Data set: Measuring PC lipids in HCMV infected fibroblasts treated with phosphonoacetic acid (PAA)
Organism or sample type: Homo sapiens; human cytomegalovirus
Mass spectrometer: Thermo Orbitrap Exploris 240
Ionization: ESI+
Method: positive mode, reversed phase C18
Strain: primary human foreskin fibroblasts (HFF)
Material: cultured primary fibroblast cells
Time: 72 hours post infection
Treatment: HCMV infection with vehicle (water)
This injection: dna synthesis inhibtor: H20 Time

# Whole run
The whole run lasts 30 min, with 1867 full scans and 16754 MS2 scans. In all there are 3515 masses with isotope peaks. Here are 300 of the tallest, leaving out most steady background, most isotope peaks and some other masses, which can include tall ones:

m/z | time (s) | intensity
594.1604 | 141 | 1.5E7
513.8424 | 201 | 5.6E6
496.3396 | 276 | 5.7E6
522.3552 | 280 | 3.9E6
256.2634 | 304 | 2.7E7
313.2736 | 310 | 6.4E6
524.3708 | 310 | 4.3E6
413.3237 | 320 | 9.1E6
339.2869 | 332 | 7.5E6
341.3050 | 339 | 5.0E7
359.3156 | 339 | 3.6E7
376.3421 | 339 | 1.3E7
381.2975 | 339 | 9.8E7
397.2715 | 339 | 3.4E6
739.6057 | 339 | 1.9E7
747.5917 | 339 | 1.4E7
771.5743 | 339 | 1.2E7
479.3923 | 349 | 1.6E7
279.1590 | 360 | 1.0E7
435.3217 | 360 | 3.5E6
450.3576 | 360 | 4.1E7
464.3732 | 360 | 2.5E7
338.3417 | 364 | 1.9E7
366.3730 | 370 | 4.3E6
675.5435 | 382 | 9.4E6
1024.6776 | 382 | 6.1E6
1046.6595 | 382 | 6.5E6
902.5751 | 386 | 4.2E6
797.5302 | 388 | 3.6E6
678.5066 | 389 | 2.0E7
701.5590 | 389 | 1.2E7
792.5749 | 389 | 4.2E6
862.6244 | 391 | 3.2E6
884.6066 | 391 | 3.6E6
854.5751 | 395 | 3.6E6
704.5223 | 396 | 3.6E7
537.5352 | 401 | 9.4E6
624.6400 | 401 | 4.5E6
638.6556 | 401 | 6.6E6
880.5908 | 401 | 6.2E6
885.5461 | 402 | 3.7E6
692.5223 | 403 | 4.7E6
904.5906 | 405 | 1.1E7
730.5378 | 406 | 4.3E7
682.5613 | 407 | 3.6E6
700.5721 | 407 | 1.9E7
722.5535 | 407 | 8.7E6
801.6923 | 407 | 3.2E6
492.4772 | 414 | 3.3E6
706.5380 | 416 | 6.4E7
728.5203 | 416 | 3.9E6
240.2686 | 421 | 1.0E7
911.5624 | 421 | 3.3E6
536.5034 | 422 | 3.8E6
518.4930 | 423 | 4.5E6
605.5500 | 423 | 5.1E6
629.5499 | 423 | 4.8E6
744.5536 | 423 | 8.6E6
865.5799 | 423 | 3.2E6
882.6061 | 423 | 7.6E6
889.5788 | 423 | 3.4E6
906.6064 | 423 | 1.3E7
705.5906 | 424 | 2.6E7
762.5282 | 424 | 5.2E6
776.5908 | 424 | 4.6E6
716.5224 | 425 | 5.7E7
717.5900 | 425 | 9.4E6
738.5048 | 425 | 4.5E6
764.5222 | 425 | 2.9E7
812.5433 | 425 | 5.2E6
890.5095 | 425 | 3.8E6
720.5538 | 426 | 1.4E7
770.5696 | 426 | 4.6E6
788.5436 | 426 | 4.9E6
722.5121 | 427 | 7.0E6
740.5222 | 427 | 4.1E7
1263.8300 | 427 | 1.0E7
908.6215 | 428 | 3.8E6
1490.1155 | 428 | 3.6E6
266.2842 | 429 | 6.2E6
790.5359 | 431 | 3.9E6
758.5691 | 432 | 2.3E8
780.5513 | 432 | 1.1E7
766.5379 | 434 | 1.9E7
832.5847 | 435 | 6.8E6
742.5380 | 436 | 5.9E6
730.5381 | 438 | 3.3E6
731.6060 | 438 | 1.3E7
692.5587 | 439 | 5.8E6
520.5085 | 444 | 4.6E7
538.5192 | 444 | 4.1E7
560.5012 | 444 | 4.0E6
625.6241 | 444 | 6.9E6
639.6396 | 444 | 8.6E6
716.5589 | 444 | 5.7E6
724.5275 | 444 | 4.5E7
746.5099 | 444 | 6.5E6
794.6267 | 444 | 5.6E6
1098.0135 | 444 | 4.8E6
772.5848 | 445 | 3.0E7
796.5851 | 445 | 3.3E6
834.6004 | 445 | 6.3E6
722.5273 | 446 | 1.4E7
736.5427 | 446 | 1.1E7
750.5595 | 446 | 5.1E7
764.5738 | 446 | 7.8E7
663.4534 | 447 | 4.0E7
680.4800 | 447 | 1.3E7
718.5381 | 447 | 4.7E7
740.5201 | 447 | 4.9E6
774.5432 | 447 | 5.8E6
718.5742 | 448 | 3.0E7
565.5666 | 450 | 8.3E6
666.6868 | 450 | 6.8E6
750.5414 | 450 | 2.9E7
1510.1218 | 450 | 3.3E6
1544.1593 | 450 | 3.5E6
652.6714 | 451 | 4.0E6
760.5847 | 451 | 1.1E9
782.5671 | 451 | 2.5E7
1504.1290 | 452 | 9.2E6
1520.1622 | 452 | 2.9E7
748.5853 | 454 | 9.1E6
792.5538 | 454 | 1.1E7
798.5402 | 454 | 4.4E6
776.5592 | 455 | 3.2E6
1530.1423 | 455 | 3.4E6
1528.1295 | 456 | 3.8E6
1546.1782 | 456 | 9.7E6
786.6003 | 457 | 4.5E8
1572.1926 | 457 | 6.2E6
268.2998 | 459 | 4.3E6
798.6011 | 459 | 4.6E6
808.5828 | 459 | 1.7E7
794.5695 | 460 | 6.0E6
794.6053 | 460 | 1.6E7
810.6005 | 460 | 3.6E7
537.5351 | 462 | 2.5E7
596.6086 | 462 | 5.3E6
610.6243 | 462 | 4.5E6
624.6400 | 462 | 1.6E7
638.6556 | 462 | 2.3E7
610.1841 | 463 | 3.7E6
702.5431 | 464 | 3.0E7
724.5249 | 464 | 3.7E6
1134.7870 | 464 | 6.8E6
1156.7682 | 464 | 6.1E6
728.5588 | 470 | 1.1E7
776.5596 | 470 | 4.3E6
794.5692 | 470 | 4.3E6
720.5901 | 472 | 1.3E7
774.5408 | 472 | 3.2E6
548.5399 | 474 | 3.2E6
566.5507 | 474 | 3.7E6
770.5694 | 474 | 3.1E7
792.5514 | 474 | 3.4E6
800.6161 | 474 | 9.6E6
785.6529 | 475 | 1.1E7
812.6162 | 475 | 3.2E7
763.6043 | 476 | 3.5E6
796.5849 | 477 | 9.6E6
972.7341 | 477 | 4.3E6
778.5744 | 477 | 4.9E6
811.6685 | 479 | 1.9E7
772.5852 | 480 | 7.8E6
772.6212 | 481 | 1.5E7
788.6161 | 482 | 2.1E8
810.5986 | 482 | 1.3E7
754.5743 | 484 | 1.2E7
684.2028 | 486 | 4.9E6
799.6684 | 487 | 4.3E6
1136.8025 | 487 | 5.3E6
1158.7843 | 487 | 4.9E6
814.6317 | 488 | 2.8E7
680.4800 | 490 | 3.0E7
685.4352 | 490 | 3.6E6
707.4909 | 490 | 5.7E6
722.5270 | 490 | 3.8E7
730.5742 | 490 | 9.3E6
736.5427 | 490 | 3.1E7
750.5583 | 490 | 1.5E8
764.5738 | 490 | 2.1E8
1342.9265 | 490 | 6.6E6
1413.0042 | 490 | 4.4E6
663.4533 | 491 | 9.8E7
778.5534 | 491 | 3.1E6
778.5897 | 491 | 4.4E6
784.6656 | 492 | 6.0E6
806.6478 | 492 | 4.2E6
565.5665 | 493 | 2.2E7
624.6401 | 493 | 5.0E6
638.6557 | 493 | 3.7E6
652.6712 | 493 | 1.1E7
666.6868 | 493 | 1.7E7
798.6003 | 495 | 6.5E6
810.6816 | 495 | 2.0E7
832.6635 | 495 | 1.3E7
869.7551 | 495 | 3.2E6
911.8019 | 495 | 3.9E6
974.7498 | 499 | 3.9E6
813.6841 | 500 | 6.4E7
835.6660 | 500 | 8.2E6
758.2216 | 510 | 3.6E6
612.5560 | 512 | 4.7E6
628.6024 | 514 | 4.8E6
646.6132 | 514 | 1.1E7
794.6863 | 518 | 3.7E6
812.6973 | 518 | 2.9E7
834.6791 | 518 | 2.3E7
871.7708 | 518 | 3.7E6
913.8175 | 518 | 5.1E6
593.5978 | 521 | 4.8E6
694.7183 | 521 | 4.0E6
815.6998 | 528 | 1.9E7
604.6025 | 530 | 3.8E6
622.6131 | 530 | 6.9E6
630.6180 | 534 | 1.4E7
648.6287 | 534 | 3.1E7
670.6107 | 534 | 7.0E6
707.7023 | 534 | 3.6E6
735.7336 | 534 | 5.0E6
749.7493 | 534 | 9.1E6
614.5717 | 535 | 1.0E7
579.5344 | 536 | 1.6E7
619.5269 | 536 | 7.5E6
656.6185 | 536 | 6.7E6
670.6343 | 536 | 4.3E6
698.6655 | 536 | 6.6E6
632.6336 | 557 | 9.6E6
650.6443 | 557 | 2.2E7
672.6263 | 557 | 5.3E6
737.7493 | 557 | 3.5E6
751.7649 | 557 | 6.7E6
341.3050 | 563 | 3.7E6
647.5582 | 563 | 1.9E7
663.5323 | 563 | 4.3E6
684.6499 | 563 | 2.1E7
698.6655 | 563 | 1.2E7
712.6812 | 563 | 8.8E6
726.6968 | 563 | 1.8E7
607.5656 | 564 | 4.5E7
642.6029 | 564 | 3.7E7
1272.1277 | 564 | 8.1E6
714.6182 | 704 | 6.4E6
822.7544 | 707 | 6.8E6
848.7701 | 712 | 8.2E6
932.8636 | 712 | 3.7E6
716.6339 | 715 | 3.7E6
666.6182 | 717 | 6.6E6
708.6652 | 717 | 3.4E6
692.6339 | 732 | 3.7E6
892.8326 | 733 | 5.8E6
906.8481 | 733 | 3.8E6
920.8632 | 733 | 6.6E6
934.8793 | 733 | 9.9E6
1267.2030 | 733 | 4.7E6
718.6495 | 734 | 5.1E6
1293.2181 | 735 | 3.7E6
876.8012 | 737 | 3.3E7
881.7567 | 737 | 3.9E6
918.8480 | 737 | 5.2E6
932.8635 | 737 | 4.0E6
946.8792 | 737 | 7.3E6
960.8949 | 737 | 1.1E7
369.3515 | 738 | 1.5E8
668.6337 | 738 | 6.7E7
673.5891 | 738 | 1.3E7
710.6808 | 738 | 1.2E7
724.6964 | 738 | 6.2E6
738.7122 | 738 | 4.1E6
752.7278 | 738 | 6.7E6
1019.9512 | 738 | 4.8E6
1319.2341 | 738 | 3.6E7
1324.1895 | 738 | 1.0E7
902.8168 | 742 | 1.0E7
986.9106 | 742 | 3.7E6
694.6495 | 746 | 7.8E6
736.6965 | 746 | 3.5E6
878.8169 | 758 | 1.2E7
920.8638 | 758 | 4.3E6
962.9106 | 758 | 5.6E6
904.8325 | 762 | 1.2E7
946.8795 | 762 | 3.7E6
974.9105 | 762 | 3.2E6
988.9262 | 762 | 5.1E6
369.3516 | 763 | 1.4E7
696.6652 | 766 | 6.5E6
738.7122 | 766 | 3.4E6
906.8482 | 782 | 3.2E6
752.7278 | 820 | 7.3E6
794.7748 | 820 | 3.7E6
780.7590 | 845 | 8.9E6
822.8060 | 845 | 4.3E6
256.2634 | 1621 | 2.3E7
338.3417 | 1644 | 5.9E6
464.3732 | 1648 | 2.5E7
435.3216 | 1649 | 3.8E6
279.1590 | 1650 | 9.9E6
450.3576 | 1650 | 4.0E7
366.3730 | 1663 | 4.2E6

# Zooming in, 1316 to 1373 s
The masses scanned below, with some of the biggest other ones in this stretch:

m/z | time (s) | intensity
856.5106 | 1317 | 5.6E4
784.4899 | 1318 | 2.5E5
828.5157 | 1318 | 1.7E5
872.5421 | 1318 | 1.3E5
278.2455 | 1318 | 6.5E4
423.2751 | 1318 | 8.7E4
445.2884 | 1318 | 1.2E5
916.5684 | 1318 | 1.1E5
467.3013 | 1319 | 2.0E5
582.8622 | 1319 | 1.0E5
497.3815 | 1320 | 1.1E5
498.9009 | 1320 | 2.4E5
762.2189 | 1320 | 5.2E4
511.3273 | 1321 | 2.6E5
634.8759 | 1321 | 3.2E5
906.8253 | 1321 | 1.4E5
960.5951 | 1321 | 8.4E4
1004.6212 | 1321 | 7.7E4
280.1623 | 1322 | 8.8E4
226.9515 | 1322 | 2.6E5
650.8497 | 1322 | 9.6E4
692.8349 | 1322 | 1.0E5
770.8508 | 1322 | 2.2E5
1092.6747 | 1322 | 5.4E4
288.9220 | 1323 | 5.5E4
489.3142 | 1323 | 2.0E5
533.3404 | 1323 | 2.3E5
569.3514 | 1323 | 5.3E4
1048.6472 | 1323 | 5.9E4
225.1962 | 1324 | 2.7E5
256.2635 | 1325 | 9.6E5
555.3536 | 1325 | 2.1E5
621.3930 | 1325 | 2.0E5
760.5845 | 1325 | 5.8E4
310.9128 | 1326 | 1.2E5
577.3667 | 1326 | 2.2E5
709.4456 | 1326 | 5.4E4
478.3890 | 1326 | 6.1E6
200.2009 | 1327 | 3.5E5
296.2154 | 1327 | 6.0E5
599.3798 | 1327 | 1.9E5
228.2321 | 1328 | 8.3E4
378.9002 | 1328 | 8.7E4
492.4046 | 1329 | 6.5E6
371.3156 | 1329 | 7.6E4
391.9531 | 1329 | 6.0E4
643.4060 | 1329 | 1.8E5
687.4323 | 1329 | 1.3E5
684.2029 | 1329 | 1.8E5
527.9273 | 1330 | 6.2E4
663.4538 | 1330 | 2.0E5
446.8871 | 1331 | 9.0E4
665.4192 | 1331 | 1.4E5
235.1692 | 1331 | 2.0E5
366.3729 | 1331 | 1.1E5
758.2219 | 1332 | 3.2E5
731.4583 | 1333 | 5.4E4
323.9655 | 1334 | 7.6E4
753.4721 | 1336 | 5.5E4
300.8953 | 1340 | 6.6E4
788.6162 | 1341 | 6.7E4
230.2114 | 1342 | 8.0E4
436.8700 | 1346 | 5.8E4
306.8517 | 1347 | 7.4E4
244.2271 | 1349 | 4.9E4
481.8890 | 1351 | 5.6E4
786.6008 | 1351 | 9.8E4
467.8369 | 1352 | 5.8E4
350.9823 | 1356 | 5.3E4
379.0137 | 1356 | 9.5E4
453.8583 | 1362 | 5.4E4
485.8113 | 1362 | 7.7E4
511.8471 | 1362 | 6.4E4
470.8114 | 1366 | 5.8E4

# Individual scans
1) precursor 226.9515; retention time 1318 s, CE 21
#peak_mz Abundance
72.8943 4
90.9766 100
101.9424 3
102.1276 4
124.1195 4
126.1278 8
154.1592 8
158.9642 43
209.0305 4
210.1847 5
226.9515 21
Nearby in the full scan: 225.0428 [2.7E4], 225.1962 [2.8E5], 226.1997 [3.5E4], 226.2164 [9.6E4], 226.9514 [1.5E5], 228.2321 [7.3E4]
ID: Likely salt cluster ion.

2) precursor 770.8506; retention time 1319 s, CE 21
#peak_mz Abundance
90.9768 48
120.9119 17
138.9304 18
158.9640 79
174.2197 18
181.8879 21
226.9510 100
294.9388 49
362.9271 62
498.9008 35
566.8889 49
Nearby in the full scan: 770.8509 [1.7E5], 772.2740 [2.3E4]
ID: Likely salt cluster ion.

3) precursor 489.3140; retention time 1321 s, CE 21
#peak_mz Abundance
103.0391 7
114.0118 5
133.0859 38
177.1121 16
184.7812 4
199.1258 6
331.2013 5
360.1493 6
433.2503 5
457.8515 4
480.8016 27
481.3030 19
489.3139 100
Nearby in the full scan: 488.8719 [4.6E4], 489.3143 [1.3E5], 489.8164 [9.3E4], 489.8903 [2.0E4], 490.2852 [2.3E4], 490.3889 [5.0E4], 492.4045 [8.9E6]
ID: Formula: undetermined. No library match. The spectrum may be mixed.

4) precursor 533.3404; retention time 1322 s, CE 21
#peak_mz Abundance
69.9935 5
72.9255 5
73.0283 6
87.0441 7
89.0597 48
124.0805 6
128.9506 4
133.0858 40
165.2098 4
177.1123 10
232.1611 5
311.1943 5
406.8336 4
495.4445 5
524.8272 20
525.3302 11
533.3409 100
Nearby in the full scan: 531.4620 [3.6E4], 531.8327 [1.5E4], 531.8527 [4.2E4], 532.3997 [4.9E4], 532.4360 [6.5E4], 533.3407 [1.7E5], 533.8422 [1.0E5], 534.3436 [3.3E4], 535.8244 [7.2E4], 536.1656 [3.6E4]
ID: Formula: undetermined. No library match.

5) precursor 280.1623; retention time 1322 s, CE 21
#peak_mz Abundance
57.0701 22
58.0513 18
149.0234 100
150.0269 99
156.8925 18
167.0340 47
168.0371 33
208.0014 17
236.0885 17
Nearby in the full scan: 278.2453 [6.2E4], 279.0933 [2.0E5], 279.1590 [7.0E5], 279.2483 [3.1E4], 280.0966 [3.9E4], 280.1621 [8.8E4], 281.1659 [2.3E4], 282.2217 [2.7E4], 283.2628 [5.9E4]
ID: The ion is C16H23O4+. The selected precursor is its M+1 isotope peak.

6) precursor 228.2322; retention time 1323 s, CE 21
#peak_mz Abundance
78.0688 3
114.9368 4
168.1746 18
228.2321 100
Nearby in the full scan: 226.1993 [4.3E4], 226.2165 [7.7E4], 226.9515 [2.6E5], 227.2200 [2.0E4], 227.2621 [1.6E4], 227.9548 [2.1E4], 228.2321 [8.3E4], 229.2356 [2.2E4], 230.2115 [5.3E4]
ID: Tentative composition C14H30NO+.

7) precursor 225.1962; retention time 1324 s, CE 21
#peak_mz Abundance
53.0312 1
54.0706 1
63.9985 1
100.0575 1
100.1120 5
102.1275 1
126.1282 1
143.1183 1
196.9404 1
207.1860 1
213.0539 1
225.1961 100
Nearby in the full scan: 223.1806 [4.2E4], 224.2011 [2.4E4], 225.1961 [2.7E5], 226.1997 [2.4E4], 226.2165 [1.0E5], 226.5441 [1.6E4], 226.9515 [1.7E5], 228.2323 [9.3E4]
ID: Neutral losses: H2O to 207.1860. [M+H]+ of C13H24N2O; best candidate, uncertain: Dicyclohexylurea, O=C(NC1CCCCC1)NC1CCCCC1.
Possible structures for C13H24N2O [M+H]+ (probability):
Dicyclohexylurea, O=C(NC1CCCCC1)NC1CCCCC1, p=66%
none of these, p=34%

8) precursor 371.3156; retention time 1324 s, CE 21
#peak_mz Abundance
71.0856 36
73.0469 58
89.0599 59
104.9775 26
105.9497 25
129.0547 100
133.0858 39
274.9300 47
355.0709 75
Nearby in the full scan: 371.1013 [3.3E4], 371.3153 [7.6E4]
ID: Tentative composition C22H43O4+.

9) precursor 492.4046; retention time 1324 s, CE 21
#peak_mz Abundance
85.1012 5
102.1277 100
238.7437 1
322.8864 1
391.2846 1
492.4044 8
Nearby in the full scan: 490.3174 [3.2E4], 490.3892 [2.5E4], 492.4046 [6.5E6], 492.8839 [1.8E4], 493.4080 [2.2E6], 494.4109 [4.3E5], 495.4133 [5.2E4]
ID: [M+H]+ of C30H53NO4; best candidate, uncertain: CCCCCCNC(=O)CCC(C)C1CCC2C3C(O)CC4CC(O)CCC4(C)C3CC(O)C12C.
Possible structures for C30H53NO4 [M+H]+ (probability):
CCCCCCNC(=O)CCC(C)C1CCC2C3C(O)CC4CC(O)CCC4(C)C3CC(O)C12C, p=51%
CCCCCCNC(=O)CCC(C)C1CCC2C3C(O)C(O)C4CC(O)CCC4(C)C3CCC12C (in silico), p=4%
none of these, p=45%

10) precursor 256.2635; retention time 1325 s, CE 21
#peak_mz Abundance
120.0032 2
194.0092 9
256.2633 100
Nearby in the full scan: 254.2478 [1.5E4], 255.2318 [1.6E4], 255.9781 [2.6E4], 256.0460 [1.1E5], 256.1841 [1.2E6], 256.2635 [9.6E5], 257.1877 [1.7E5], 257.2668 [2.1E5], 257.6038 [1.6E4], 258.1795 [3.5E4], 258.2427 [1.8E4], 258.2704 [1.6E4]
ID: The ion is C16H34NO+. May be an in-source fragment. The spectrum may be mixed.

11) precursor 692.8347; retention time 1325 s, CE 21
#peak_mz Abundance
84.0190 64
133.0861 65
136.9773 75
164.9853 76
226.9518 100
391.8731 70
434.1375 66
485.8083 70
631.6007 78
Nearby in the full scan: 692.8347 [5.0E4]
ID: Likely inorganic or metal-containing ion.

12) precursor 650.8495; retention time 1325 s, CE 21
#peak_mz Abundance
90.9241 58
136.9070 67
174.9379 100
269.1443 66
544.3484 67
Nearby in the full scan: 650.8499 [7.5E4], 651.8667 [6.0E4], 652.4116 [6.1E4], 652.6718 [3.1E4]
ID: Likely inorganic or metal-containing ion.

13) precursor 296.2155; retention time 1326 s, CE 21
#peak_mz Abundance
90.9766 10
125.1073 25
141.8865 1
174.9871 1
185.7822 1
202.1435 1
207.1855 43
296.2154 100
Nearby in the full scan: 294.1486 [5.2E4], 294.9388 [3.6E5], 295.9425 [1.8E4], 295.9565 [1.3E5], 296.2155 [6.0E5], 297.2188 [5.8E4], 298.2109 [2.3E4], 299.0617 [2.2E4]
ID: Ranked ion formulas (unconfirmed): C16H30N3S+, score 0.77. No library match.

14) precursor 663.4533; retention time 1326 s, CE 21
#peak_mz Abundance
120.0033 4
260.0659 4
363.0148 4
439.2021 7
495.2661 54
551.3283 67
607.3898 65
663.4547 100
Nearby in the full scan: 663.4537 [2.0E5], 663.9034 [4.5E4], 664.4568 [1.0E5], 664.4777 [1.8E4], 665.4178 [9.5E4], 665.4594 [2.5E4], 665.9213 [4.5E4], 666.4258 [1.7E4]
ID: Neutral losses: C4H8 to 607.3898. [M+H]+ of C42H63O4P; probably Tris(2,4-di-tert-butylphenyl)phosphate, CC(C)(C)c1ccc(OP(=O)(Oc2ccc(C(C)(C)C)cc2C(C)(C)C)Oc2ccc(C(C)(C)C)cc2C(C)(C)C)c(C(C)(C)C)c1 or a near isomer. Likely class: Organic phosphoric acids and derivatives.
Possible structures for C42H63O4P [M+H]+ (probability):
Tris(2,4-di-tert-butylphenyl)phosphate, CC(C)(C)c1ccc(OP(=O)(Oc2ccc(C(C)(C)C)cc2C(C)(C)C)Oc2ccc(C(C)(C)C)cc2C(C)(C)C)c(C(C)(C)C)c1, p=39%
tris(3,5-ditert-butylphenyl) phosphate, CC(C)(C)c1cc(OP(=O)(Oc2cc(C(C)(C)C)cc(C(C)(C)C)c2)Oc2cc(C(C)(C)C)cc(C(C)(C)C)c2)cc(C(C)(C)C)c1, p=4%
none of these, p=57%

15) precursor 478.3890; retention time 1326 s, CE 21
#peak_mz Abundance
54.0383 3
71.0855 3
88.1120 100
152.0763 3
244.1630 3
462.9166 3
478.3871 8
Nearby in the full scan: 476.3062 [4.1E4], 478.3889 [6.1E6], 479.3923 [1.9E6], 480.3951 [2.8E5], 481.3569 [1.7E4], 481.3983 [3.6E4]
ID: Tentative composition C29H52NO4+.

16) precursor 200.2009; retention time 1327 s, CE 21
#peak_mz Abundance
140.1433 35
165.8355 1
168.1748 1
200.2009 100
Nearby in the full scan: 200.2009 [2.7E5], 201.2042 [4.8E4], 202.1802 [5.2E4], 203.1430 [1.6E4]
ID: Ion C12H26NO+, likely [M+H]+ of C12H25NO; structure open.

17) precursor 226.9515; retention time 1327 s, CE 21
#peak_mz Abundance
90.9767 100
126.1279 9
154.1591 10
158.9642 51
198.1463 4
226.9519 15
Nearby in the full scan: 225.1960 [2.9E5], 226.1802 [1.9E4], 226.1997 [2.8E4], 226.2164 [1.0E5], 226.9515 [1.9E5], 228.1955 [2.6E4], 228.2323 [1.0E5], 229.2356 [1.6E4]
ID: Likely salt cluster ion.

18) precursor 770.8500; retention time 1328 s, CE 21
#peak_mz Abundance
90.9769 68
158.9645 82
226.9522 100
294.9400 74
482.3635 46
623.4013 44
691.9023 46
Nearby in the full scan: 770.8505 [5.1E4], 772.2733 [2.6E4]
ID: Likely salt cluster ion. A better scan would help confirm this.

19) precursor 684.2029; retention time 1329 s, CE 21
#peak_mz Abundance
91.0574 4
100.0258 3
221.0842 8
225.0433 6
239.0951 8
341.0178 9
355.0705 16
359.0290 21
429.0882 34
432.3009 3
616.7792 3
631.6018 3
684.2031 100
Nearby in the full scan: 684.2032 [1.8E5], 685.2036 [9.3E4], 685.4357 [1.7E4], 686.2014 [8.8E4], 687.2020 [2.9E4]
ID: Likely siloxane background ion.

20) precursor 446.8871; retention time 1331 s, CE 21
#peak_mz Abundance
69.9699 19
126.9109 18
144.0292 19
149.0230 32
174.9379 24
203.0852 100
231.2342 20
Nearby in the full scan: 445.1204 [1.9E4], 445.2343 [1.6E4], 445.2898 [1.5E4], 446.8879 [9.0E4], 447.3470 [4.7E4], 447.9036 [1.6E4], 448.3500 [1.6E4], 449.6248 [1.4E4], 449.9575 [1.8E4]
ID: Formula: undetermined. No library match.

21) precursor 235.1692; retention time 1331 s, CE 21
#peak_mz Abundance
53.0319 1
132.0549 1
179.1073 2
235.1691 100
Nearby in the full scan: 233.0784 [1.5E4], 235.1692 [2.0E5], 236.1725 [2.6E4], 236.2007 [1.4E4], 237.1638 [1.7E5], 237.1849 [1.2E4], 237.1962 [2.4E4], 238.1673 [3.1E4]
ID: Neutral losses: C4H8 to 179.1073. Tentative composition C15H23O2+.

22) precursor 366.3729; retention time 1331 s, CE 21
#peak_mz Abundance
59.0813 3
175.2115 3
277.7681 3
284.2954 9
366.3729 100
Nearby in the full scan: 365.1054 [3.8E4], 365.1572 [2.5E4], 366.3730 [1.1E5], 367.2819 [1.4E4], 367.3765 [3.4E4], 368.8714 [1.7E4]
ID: Tentative composition C24H48NO+.
Possible structures for C24H47NO [M+H]+ (probability):
N-cyclohexyloctadecanamide, CCCCCCCCCCCCCCCCCC(=O)NC1CCCCC1, p=14%
none of these, p=86%

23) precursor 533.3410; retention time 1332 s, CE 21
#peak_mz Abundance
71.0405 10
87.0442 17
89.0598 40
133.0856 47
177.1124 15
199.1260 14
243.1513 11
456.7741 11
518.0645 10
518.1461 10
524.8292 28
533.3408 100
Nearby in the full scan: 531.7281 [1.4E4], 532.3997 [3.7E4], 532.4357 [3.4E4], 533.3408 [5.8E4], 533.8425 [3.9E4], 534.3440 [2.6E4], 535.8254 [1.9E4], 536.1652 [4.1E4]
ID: Formula: undetermined. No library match.

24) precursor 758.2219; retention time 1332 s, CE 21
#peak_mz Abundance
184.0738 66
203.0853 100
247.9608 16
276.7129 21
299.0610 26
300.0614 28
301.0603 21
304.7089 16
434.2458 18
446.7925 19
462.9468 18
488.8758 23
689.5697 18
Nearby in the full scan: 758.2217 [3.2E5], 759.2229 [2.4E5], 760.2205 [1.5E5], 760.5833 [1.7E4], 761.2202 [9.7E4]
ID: Likely siloxane background ion. A better scan would help confirm this.

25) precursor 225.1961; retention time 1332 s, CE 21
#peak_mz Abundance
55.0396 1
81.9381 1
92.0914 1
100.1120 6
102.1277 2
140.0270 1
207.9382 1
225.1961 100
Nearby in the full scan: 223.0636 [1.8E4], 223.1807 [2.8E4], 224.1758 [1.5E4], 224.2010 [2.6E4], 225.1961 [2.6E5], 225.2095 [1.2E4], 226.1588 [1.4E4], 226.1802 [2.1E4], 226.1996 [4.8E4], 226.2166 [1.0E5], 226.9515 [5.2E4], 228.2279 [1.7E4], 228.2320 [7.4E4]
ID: [M+H]+ of C13H24N2O; best candidate, uncertain: Dicyclohexylurea, O=C(NC1CCCCC1)NC1CCCCC1.
Possible structures for C13H24N2O [M+H]+ (probability):
Dicyclohexylurea, O=C(NC1CCCCC1)NC1CCCCC1, p=52%
none of these, p=48%

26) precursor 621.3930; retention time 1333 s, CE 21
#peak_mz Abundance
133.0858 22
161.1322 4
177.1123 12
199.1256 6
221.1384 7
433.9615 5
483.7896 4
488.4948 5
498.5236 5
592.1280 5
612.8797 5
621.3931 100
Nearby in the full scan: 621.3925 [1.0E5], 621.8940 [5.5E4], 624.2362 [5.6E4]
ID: Formula: undetermined. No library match.

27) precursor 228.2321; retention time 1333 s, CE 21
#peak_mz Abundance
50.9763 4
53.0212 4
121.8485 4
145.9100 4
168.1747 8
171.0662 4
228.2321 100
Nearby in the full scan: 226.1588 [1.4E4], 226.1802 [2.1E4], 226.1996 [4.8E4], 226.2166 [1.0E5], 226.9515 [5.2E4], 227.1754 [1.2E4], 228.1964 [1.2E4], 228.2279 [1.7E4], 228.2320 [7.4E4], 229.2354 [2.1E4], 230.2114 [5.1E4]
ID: Tentative composition C14H30NO+.

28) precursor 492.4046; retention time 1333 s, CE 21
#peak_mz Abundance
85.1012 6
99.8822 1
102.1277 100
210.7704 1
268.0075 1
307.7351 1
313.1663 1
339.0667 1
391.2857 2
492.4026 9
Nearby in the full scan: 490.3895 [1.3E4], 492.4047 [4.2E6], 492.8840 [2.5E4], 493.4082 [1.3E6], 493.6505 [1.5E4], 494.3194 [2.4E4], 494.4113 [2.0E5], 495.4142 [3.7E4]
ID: [M+H]+ of C30H53NO4; best candidate, uncertain: CCCCCCNC(=O)CCC(C)C1CCC2C3C(O)CC4CC(O)CCC4(C)C3CC(O)C12C.
Possible structures for C30H53NO4 [M+H]+ (probability):
CCCCCCNC(=O)CCC(C)C1CCC2C3C(O)CC4CC(O)CCC4(C)C3CC(O)C12C, p=51%
CCCCCCNC(=O)CCC(C)C1CCC2C3C(O)C(O)C4CC(O)CCC4(C)C3CCC12C (in silico), p=4%
none of these, p=45%

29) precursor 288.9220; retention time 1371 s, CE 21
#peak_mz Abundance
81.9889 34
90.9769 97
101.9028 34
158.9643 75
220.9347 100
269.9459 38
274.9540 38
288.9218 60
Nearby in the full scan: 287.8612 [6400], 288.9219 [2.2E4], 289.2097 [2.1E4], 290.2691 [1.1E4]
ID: Likely inorganic or metal-containing ion. A better scan would help confirm this.

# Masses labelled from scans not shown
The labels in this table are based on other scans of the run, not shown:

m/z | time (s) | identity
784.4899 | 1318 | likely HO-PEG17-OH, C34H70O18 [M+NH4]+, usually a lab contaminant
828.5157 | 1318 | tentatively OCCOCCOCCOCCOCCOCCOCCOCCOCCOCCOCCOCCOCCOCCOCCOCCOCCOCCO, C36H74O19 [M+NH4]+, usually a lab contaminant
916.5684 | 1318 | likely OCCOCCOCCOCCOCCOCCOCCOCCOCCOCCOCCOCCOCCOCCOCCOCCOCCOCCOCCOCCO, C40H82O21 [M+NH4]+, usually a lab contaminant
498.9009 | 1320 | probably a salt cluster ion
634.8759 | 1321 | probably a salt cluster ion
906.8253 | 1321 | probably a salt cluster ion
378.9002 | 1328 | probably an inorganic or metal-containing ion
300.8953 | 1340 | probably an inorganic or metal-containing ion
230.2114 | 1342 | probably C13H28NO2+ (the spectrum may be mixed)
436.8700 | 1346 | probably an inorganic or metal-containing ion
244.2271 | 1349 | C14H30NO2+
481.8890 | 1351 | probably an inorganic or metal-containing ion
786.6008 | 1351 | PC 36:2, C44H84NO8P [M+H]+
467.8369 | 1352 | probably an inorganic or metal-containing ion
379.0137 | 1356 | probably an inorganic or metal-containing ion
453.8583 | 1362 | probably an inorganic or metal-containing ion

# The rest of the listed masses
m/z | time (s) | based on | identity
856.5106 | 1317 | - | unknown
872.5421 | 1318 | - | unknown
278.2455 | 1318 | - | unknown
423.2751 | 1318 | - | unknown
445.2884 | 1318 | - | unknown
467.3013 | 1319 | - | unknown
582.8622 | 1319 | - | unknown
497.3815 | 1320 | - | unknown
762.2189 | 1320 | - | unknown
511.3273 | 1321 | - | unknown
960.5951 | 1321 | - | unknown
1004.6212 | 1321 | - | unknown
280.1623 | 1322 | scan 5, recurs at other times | perhaps an isotope peak of C16H23O4+ (perhaps background, or a peak's tail)
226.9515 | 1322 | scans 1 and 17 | probably a salt cluster ion
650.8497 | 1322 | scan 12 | probably an inorganic or metal-containing ion
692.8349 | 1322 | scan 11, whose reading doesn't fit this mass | unknown
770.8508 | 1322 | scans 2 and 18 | probably a salt cluster ion
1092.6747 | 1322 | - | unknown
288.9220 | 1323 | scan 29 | probably an inorganic or metal-containing ion
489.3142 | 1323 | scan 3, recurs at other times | unknown (perhaps background, or a peak's tail)
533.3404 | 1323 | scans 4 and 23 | unknown
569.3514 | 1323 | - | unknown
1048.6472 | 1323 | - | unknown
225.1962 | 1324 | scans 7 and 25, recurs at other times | tentatively Dicyclohexylurea, C13H24N2O [M+H]+, usually a lab contaminant (perhaps background, or a peak's tail)
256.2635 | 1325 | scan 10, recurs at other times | probably C16H34NO+ (the spectrum may be mixed) (perhaps background, or a peak's tail)
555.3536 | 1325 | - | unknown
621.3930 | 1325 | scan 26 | unknown
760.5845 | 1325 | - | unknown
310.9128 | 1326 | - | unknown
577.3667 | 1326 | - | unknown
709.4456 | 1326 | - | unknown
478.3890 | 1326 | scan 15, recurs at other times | tentatively C29H52NO4+ (perhaps background, or a peak's tail)
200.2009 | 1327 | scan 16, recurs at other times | probably C12H25NO [M+H]+ (perhaps background, or a peak's tail)
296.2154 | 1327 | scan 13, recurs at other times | unknown (perhaps background, or a peak's tail)
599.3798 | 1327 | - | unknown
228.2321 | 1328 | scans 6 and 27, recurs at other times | tentatively C14H30NO+ (perhaps background, or a peak's tail)
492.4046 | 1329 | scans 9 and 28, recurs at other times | tentatively CCCCCCNC(=O)CCC(C)C1CCC2C3C(O)CC4CC(O)CCC4(C)C3CC(O)C12C, C30H53NO4 [M+H]+ (perhaps background, or a peak's tail)
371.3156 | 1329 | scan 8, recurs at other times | tentatively C22H43O4+ (perhaps background, or a peak's tail)
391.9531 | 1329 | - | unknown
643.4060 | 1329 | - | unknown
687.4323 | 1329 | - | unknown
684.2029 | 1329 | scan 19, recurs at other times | probably a siloxane background ion (perhaps background, or a peak's tail)
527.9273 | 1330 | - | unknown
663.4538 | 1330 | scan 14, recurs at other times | likely Tris(2,4-di-tert-butylphenyl)phosphate or an isomer, C42H63O4P [M+H]+, usually a lab contaminant (perhaps background, or a peak's tail)
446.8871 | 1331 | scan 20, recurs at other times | unknown (perhaps background, or a peak's tail)
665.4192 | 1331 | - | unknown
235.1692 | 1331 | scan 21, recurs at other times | tentatively C15H23O2+ (perhaps background, or a peak's tail)
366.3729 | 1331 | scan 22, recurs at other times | tentatively C24H48NO+ (perhaps background, or a peak's tail)
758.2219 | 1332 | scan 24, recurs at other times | probably a siloxane background ion (perhaps background, or a peak's tail)
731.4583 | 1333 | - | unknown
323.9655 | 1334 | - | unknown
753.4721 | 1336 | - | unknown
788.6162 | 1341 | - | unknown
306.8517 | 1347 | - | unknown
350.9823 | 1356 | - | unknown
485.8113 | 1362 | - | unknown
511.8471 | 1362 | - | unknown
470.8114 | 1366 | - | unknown